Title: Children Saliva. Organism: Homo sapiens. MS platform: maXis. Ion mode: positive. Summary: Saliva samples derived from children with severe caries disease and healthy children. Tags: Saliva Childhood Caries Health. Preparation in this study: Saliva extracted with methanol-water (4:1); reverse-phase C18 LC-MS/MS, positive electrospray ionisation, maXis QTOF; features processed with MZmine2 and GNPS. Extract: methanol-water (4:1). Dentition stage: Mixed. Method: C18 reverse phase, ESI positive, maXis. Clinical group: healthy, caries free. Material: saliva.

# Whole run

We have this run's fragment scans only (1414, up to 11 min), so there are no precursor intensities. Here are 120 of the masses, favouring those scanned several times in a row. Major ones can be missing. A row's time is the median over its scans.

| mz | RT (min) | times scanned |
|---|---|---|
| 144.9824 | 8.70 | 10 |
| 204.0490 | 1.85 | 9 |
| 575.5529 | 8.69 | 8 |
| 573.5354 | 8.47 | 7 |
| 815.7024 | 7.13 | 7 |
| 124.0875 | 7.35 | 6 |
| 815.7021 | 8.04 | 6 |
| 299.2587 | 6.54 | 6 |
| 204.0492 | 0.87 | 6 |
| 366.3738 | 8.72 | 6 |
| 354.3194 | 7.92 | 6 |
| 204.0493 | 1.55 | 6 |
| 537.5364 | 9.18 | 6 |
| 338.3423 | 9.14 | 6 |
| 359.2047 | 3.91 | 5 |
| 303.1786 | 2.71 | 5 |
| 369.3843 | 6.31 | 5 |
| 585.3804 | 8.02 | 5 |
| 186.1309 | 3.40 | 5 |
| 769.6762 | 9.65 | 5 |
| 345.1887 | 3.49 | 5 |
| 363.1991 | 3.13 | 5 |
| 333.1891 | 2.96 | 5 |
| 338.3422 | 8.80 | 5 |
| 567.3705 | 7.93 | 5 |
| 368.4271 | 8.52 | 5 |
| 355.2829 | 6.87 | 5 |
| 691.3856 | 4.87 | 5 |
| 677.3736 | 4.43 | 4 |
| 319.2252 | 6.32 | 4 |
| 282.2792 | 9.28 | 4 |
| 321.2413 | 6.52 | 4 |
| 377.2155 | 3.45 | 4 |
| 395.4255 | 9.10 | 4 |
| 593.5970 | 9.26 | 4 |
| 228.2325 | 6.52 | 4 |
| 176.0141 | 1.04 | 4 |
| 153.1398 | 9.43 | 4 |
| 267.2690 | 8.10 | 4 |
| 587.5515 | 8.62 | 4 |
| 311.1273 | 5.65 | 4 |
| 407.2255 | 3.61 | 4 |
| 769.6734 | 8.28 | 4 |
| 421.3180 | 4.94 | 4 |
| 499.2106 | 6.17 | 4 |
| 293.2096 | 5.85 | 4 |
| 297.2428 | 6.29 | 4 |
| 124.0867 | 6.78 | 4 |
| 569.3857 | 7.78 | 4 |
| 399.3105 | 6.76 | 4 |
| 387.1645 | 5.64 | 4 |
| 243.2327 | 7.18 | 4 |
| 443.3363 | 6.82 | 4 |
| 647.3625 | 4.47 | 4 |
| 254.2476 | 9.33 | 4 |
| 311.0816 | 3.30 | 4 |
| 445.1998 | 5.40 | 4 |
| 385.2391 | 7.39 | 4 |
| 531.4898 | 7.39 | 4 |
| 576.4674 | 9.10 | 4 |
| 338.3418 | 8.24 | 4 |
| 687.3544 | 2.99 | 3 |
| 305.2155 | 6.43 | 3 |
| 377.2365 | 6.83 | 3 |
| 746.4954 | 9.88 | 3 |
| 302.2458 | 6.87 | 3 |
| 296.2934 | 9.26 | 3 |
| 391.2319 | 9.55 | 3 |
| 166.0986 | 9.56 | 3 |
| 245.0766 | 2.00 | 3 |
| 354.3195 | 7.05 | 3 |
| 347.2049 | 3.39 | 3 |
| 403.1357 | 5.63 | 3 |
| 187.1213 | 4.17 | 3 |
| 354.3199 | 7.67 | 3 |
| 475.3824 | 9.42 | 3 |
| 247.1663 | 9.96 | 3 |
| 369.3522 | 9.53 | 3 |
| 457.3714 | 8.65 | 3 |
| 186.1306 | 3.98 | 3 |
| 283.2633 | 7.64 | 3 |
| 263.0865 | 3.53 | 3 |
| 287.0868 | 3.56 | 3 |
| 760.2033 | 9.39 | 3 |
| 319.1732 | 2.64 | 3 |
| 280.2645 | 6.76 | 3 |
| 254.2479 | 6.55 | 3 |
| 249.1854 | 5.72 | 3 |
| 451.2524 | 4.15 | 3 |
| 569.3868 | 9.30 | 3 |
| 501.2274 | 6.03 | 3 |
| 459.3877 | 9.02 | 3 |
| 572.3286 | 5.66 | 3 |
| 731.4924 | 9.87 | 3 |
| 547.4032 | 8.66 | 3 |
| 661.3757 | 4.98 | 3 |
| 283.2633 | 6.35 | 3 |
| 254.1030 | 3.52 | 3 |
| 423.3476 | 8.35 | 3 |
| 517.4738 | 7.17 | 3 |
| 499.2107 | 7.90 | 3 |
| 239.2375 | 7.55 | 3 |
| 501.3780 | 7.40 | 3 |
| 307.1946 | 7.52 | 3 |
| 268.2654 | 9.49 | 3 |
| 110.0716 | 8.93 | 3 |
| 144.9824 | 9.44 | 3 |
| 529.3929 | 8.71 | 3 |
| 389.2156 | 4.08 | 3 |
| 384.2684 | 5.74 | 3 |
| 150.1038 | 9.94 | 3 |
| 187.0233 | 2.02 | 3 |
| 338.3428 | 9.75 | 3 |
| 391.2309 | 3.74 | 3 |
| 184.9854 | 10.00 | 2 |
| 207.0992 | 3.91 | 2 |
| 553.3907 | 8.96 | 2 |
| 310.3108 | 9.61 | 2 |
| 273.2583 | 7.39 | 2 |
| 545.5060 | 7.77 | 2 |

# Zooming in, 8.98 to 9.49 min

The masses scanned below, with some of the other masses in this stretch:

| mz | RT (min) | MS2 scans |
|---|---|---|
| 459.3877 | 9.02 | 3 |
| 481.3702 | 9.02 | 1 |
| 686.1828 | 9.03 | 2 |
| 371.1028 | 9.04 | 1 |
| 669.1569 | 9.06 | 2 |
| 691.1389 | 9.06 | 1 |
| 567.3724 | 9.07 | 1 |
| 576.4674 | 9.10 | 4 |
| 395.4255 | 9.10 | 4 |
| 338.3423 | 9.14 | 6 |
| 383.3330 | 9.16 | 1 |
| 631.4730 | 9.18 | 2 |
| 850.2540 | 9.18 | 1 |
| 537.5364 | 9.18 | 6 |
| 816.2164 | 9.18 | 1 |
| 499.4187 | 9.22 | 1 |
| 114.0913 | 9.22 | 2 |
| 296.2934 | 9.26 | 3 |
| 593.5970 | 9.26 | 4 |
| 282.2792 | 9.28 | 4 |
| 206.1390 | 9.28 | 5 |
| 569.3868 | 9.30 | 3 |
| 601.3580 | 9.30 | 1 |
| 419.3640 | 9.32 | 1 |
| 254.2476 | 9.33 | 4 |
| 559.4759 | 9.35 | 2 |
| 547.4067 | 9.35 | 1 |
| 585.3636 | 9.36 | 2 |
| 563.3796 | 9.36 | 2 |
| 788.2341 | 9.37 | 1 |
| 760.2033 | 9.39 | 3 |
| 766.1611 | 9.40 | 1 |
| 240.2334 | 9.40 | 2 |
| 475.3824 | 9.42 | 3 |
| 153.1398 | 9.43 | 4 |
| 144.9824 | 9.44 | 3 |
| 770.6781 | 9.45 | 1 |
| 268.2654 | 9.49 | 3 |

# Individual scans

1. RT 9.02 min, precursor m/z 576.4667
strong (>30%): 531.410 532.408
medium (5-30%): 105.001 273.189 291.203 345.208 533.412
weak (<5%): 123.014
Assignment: Best ion formula, uncertain: C32H66NO5S+. A better scan would help confirm this.

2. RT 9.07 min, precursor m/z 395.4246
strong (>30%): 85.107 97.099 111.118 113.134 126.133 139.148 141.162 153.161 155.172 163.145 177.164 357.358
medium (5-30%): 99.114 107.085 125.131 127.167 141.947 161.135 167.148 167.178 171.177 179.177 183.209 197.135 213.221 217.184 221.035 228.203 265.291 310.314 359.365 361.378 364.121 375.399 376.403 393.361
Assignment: Best ion formula, uncertain: C27H55O+. A better scan would help confirm this. Much of the strong signal is not assigned to this ion.

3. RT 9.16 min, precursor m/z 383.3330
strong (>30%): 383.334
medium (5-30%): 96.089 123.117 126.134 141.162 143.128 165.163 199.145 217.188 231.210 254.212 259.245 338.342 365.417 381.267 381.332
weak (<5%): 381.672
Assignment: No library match. No confident formula. Small ions: 165.163 C12H21+, 123.117 C9H15+.

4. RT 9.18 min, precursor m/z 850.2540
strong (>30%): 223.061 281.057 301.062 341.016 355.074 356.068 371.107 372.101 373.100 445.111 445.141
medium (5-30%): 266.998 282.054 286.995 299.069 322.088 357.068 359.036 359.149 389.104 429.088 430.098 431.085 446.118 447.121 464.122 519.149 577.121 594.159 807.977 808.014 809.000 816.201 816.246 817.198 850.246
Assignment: Likely siloxane background ion. A better scan would help confirm this.

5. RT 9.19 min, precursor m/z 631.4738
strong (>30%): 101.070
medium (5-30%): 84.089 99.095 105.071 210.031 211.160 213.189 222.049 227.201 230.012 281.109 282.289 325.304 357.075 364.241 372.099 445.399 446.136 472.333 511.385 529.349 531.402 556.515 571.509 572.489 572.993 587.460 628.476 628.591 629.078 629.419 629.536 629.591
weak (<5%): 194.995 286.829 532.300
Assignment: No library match. No confident formula. Small ions: 105.071 C8H9+, 101.070 C4H9N2O+.

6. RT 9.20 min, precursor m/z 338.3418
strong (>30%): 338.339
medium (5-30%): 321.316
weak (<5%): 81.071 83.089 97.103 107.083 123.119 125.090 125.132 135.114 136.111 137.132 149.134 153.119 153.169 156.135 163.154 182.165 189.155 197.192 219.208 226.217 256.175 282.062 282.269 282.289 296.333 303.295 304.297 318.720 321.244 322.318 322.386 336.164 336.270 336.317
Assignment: Best ion formula, uncertain: C22H44NO+. A better scan would help confirm this.

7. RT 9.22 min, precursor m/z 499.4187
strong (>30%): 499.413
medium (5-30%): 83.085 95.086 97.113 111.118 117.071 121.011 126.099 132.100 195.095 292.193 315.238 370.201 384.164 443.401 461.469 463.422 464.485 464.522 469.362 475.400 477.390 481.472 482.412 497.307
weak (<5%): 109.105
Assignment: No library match. No confident formula. Small ions: 95.086 C7H11+, 83.085 C6H11+.

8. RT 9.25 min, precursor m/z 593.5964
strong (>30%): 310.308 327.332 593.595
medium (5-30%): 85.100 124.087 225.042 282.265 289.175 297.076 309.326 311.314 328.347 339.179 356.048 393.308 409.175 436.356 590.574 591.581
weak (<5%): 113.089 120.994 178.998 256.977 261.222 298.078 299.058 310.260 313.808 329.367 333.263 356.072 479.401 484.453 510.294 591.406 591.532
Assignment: [M+H]+ of C38H76N2O2; a weak lead is CCCCCCCCCCCCCCCCCC(=O)NCCNC(=O)CCCCCCCCCCCCCCCCC or something close to it. Likely class: Fatty Acyls.

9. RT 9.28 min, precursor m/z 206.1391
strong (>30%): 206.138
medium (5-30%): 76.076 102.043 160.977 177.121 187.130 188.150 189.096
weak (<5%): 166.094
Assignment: Best ion formula, uncertain: C9H20NO4+.

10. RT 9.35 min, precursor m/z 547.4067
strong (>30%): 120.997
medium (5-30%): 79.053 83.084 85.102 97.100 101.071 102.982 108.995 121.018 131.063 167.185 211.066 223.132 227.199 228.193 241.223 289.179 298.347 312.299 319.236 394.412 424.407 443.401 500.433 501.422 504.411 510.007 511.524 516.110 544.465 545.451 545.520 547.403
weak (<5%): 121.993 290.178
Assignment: Best ion formula, uncertain: C30H59O6S+. A better scan would help confirm this.

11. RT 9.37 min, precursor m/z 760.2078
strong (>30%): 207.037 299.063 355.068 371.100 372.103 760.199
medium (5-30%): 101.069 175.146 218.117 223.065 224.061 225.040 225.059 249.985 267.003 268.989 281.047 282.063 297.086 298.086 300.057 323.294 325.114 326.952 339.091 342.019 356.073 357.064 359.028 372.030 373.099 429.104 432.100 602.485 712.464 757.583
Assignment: Likely siloxane background ion. A better scan would help confirm this.

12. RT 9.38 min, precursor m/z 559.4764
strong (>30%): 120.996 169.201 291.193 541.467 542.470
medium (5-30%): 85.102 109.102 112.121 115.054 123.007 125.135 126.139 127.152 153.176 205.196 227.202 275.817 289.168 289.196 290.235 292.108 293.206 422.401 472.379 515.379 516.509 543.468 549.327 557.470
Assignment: Best ion formula, uncertain: C36H63O4+. A better scan would help confirm this.

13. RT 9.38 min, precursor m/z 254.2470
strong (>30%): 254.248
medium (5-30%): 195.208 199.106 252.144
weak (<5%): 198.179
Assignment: Best ion formula, uncertain: C16H32NO+. A better scan would help confirm this.

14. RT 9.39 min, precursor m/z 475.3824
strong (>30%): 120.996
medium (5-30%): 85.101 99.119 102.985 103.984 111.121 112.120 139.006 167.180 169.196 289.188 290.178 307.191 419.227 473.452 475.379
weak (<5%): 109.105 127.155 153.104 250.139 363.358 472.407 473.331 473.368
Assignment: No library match. No confident formula. Small ions: 169.196 C12H25+, 167.180 C12H23+, 85.101 C6H13+.

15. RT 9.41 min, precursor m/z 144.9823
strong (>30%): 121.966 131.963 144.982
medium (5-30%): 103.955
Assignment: Likely inorganic or metal-containing ion. A better scan would help confirm this.

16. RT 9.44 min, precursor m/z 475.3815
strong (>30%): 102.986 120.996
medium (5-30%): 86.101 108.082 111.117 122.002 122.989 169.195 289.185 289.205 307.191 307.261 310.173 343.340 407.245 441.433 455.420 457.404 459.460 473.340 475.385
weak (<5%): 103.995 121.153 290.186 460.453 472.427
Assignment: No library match. No confident formula. Small ions: 169.195 C12H25+, 111.117 C8H15+.

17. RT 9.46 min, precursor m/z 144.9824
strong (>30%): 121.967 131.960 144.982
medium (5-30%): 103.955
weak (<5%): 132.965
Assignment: Likely inorganic or metal-containing ion.

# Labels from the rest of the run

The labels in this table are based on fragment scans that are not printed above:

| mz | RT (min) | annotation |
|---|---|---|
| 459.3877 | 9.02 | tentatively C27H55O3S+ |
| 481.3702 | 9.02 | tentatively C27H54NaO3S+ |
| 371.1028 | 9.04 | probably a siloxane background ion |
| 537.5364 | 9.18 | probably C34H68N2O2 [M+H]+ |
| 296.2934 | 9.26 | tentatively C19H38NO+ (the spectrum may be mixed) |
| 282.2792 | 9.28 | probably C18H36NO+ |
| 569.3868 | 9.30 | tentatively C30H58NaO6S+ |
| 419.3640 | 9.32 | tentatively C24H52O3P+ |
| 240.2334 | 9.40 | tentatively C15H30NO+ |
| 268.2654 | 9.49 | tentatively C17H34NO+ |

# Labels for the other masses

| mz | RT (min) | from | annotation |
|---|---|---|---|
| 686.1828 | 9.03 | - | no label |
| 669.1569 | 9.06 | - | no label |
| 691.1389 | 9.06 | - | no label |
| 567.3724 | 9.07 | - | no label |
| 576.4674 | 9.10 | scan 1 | tentatively C32H66NO5S+ |
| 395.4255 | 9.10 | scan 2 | tentatively C27H55O+ (the spectrum may be mixed) |
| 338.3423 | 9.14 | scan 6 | tentatively C22H44NO+ |
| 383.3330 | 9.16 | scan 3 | no label |
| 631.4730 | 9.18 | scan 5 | no label |
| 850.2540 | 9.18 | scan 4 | probably a siloxane background ion |
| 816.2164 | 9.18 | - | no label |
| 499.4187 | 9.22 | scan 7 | no label |
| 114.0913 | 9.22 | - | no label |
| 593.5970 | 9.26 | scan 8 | tentatively CCCCCCCCCCCCCCCCCC(=O)NCCNC(=O)CCCCCCCCCCCCCCCCC or an isomer, C38H76N2O2 [M+H]+, usually a lab contaminant |
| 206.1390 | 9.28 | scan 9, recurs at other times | tentatively C9H20NO4+ (perhaps background, or a peak's tail) |
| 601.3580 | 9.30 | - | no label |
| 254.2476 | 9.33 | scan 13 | tentatively C16H32NO+ |
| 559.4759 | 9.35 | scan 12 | tentatively C36H63O4+ |
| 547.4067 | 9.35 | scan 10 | tentatively C30H59O6S+ |
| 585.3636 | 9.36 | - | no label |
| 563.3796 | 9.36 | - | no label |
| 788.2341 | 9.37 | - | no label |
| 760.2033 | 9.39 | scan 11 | probably a siloxane background ion |
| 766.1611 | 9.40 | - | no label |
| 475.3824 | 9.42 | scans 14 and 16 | no label |
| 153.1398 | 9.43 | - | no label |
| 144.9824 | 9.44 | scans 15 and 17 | probably an inorganic or metal-containing ion |
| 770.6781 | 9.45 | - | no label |